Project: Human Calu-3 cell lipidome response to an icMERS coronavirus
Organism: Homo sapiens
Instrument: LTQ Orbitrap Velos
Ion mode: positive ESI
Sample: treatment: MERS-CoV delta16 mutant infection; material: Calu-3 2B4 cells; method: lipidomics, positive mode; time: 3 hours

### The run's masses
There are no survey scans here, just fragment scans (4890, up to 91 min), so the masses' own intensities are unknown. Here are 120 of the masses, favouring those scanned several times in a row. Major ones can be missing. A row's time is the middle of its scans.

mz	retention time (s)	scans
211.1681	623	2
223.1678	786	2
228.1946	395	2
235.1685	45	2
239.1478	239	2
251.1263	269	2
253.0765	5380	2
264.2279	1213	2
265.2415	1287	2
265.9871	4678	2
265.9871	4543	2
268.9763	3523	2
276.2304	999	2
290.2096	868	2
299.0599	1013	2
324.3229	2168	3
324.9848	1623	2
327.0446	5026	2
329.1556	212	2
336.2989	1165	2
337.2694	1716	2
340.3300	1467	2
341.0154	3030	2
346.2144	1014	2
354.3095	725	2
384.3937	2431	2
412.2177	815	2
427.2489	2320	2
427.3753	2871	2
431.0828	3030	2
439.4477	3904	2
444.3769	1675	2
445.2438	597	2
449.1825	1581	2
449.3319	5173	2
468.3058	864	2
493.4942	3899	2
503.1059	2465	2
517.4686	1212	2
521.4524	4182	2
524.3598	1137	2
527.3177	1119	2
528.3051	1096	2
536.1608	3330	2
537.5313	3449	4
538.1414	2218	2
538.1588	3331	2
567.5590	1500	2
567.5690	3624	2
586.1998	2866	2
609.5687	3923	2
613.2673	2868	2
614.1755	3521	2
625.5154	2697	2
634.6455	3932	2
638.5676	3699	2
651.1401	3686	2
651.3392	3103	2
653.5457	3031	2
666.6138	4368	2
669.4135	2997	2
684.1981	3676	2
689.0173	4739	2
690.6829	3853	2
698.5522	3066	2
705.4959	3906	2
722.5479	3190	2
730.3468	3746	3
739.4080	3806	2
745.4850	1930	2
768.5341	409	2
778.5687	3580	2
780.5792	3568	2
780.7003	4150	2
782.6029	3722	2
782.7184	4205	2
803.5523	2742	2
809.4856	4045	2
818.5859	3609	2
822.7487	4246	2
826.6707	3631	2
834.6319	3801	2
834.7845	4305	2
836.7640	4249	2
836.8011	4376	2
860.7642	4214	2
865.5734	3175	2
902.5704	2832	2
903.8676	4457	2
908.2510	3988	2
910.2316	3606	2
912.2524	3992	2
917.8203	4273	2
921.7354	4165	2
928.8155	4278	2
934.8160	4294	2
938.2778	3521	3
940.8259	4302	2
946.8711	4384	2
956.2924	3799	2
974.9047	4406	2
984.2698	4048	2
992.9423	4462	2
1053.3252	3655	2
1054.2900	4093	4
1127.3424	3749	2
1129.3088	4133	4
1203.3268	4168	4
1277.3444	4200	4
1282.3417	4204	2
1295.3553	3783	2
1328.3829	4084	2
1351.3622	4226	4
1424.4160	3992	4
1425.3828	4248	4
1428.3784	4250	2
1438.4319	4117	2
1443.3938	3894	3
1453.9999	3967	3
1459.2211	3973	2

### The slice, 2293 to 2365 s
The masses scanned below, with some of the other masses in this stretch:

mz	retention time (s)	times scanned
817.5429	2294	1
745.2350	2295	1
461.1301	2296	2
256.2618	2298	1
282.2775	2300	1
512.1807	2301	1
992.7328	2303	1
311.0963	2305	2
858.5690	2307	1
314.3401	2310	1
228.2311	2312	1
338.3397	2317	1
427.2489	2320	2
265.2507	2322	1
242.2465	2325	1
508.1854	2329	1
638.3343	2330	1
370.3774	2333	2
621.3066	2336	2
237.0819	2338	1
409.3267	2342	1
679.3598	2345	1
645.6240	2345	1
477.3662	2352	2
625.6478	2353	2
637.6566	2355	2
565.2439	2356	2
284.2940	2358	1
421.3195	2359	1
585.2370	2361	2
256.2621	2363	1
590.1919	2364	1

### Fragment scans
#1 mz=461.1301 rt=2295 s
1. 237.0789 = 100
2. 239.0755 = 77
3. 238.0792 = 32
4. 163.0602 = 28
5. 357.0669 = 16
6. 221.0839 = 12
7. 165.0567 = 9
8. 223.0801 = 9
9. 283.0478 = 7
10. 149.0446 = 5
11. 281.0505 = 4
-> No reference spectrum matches. Ranked ion formulas (unconfirmed): C18H26N2O10P+ 0.13.

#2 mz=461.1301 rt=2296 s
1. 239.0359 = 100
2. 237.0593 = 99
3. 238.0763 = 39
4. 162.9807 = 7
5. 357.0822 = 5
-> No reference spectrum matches. Ranked ion formulas (unconfirmed): C18H26N2O10P+ 0.19.

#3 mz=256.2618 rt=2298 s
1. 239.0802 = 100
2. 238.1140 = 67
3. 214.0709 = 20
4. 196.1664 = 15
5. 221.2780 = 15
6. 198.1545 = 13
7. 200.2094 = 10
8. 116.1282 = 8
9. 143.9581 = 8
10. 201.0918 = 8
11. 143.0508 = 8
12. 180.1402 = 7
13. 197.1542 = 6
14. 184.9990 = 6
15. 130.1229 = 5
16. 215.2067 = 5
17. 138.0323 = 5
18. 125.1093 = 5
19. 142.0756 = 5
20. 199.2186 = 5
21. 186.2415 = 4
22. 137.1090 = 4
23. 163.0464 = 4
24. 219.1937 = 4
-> Best ion formula, uncertain: C16H34NO+. Some main peaks are unassigned, so the spectrum may be mixed.

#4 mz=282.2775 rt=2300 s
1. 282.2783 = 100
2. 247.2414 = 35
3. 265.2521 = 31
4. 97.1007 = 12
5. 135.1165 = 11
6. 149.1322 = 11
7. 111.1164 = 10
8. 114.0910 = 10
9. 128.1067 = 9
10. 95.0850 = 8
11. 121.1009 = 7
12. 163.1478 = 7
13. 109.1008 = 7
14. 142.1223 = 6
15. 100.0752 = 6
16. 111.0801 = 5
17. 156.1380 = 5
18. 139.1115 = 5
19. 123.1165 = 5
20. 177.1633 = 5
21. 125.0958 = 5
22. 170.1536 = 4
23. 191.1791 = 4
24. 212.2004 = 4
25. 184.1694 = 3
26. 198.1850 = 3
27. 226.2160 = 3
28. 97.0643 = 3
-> A weak lead: FA 18:1 amide, C18H35NO, [M+H]+.
Assigned peaks: 95.0850 C7H11+ (C11H25NO lost); 97.0643 C6H9O+ (C12H27N lost); 97.1007 C7H13+ (C11H23NO lost); 100.0752 C5H10NO+ (C13H26 lost); 109.1008 C8H13+ (C10H23NO lost); 111.0801 C7H11O+ (C11H25N lost); 111.1164 C8H15+ (C10H21NO lost); 114.0910 C6H12NO+ (C12H24 lost); 121.1009 C9H13+; 123.1165 C9H15+ (C9H21NO lost); 125.0958 C8H13O+ (C10H23N lost); 128.1067 C7H14NO+ (C11H22 lost); 135.1165 C10H15+; 139.1115 C9H15O+ (C9H21N lost); 142.1223 C8H16NO+ (C10H20 lost); 149.1322 C11H17+; 156.1380 C9H18NO+ (C9H18 lost); 170.1536 C10H20NO+ (C8H16 lost); 184.1694 C11H22NO+ (C7H14 lost); 198.1850 C12H24NO+ (C6H12 lost); 212.2004 C13H26NO+ (C5H10 lost); 226.2160 C14H28NO+ (C4H8 lost); 247.2414 C18H31+ (H2O + NH3 lost); 265.2521 C18H33O+ (NH3 lost); 282.2783 C18H36NO+ (precursor)

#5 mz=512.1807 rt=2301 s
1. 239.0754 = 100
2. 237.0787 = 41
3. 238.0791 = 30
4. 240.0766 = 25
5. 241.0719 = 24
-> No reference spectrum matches. Ranked ion formulas (unconfirmed): C20H31N3NaO11+ 0.09.

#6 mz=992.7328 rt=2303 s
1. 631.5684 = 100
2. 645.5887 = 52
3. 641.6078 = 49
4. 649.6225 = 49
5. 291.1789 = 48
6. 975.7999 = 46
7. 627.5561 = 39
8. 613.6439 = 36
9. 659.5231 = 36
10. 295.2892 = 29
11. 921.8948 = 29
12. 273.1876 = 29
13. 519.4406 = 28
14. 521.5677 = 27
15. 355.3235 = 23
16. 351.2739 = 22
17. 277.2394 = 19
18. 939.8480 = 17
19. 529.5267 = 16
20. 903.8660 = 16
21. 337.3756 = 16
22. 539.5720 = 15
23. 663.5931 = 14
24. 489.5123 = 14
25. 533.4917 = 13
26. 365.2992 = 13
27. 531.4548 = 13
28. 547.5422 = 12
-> Best ion formula, uncertain: C57H102NO12+. This scan alone may not settle the call.
Assigned peaks: 277.2394 C18H31NO+•; 291.1789 C14H27O6+; 351.2739 C18H39O6+; 355.3235 C25H41N+•; 519.4406 C33H59O4+; 547.5422 C37H71O2+; 627.5561 C38H75O6+; 631.5684 C44H73NO+•; 641.6078 C40H81O5+; 659.5231 C41H71O6+

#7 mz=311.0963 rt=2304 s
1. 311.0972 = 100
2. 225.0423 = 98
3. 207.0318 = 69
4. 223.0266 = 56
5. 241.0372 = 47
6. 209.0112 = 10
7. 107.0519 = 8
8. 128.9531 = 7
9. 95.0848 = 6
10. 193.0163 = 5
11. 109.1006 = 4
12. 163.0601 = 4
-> Reads as siloxane background ion.

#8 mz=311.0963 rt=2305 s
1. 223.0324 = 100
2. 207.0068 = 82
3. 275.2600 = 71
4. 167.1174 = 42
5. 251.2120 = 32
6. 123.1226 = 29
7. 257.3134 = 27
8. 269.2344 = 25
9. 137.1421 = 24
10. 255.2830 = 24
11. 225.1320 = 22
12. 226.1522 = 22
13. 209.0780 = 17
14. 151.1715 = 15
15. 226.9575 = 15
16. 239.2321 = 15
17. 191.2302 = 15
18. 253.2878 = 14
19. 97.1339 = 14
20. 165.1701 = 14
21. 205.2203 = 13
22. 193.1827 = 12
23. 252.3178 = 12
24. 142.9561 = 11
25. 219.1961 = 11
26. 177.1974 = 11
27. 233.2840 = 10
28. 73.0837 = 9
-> Reads as siloxane background ion. This scan alone may not settle the call.

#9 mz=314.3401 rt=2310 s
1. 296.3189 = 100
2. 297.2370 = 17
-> Best ion formula, uncertain: C20H44NO+. This scan alone may not settle the call.

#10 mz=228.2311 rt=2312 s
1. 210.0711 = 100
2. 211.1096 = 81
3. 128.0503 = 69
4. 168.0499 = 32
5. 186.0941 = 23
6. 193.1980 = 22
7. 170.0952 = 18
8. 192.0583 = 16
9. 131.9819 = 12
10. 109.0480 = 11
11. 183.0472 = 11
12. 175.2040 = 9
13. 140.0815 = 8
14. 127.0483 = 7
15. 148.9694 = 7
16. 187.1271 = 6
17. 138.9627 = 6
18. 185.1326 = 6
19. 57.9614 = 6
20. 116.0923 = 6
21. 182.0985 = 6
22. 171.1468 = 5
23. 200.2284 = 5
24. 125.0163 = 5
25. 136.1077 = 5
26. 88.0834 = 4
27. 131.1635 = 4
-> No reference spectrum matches. No formula scored well.

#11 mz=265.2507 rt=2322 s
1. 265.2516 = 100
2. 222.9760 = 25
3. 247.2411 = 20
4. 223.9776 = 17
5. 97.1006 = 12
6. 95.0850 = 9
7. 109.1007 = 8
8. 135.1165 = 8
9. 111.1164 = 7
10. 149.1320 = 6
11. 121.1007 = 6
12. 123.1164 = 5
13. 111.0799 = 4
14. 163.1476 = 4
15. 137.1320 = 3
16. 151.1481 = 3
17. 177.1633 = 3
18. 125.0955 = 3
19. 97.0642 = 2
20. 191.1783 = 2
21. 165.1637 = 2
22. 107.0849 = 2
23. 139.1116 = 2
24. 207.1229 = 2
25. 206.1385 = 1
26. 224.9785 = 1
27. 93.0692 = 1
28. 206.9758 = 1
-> Composition C18H33O+; not identified further. Class: Fatty Acyls.
Assigned peaks: 93.0692 C7H9+ (C11H24O lost); 95.0850 C7H11+ (C11H22O lost); 97.0642 C6H9O+ (C12H24 lost); 97.1006 C7H13+ (C11H20O lost); 107.0849 C8H11+ (C10H22O lost); 109.1007 C8H13+ (C10H20O lost); 111.0799 C7H11O+ (C11H22 lost); 111.1164 C8H15+ (C10H18O lost); 121.1007 C9H13+ (C9H20O lost); 123.1164 C9H15+ (C9H18O lost); 125.0955 C8H13O+ (C10H20 lost); 135.1165 C10H15+ (C8H18O lost); 137.1320 C10H17+ (C8H16O lost); 139.1116 C9H15O+ (C9H18 lost); 149.1320 C11H17+ (C7H16O lost); 151.1481 C11H19+ (C7H14O lost); 163.1476 C12H19+ (C6H14O lost); 165.1637 C12H21+ (C6H12O lost); 177.1633 C13H21+ (C5H12O lost); 191.1783 C14H23+ (C4H10O lost); 247.2411 C18H31+ (H2O lost); 265.2516 C18H33O+ (precursor)

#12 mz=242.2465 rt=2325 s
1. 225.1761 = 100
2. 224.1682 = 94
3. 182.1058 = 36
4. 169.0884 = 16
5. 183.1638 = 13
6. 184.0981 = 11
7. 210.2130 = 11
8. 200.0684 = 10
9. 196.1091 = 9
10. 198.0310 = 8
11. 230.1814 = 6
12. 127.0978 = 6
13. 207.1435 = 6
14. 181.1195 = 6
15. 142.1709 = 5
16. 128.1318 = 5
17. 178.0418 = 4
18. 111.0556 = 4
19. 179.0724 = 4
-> Best ion formula, uncertain: C15H32NO+. This scan alone may not settle the call. Some main peaks are unassigned, so the spectrum may be mixed.

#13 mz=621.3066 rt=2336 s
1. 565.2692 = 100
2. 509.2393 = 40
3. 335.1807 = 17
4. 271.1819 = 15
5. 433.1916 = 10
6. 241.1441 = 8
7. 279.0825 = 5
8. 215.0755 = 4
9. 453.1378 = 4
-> Composition C33H51O7P2+; not identified further. This scan alone may not settle the call.

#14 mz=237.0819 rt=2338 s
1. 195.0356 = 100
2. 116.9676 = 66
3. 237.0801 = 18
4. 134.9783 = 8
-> Reads as inorganic or metal-containing ion.

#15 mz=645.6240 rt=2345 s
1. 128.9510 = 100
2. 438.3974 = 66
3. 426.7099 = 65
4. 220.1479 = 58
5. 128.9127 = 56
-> Reads as inorganic or metal-containing ion.

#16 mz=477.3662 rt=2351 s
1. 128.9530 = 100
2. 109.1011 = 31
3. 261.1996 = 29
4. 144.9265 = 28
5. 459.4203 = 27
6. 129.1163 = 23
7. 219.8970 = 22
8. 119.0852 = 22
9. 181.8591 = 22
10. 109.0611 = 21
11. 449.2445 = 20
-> Best ion formula, uncertain: C28H49N2O4+. This scan alone may not settle the call.

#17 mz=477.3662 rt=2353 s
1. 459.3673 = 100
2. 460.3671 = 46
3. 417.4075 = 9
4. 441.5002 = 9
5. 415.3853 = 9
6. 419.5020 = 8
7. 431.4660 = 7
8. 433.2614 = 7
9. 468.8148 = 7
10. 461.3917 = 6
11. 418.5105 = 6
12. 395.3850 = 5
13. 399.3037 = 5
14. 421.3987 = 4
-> Best ion formula, uncertain: C28H49N2O4+. This scan alone may not settle the call.

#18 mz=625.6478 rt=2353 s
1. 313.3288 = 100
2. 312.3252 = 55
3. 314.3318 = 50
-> Best ion formula, uncertain: C40H83N2O2+. What was isolated is the M+2 isotope of that ion.

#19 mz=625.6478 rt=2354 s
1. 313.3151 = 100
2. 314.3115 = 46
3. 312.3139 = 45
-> Best ion formula, uncertain: C40H83N2O2+. What was isolated is the M+2 isotope of that ion.

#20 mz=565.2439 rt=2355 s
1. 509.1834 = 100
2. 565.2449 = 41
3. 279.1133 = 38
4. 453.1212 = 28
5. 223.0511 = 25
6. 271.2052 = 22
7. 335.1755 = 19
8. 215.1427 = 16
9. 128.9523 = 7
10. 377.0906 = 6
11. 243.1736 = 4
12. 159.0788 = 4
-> Best ion formula, uncertain: C29H43O7P2+.
Assigned peaks: 215.1427 C15H19O+; 223.0511 C11H12O3P+; 243.1736 C17H23O+; 271.2052 C19H27O+; 279.1133 C15H20O3P+; 335.1755 C19H28O3P+; 377.0906 C15H23O7P2+ (C14H20 lost); 453.1212 C21H27O7P2+ (C8H16 lost); 509.1834 C25H35O7P2+ (C4H8 lost); 565.2449 C29H43O7P2+ (precursor)

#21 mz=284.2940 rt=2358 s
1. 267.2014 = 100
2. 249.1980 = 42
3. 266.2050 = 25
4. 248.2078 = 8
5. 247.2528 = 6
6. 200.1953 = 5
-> Best ion formula, uncertain: C18H38NO+. This scan alone may not settle the call. Some main peaks are unassigned, so the spectrum may be mixed.

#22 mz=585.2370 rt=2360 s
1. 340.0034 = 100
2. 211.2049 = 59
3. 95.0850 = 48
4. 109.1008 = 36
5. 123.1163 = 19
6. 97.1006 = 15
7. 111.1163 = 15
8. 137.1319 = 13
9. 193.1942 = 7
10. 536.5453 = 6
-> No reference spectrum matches. No formula scored well. Fragments with one fitting formula: 137.1319 C10H17+, 123.1163 C9H15+, 111.1163 C8H15+, 109.1008 C8H13+, 97.1006 C7H13+, 95.0850 C7H11+.

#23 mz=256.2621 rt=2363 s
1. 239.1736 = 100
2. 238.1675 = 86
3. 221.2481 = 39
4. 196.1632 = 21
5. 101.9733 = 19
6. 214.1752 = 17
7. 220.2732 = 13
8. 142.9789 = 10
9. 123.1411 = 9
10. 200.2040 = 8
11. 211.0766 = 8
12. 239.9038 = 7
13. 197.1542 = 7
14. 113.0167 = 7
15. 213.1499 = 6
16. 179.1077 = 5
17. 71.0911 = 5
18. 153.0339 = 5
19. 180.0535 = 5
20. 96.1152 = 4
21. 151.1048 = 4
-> Best ion formula, uncertain: C16H34NO+. This scan alone may not settle the call. Some main peaks are unassigned, so the spectrum may be mixed.

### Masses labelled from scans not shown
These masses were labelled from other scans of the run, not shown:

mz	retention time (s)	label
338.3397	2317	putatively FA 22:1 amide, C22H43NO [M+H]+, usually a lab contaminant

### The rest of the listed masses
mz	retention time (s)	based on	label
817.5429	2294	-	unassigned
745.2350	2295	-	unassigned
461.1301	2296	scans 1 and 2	unassigned
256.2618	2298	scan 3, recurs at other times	tentatively C16H34NO+ (the spectrum may be mixed) (perhaps background, or a peak's tail)
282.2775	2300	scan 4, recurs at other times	tentatively FA 18:1 amide, C18H35NO [M+H]+, usually a lab contaminant (perhaps background, or a peak's tail)
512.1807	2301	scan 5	unassigned
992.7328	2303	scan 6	tentatively C57H102NO12+
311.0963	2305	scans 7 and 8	probably a siloxane background ion
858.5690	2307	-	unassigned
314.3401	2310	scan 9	tentatively C20H44NO+
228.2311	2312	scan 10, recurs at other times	unassigned (perhaps background, or a peak's tail)
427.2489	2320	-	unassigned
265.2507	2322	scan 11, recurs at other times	C18H33O+ (perhaps background, or a peak's tail)
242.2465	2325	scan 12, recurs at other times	tentatively C15H32NO+ (the spectrum may be mixed) (perhaps background, or a peak's tail)
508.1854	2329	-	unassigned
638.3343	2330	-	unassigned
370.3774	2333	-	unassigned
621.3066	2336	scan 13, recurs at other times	probably C33H51O7P2+ (perhaps background, or a peak's tail)
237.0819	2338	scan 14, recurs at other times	probably an inorganic or metal-containing ion (perhaps background, or a peak's tail)
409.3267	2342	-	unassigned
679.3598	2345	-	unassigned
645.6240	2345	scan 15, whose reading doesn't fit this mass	unassigned
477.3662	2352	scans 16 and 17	tentatively C28H49N2O4+
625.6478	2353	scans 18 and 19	perhaps an isotope peak of C40H83N2O2+
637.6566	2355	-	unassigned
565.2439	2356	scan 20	tentatively C29H43O7P2+
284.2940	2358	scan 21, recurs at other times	tentatively C18H38NO+ (the spectrum may be mixed) (perhaps background, or a peak's tail)
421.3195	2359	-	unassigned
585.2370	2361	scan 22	unassigned
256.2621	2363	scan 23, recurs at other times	tentatively C16H34NO+ (the spectrum may be mixed) (perhaps background, or a peak's tail)
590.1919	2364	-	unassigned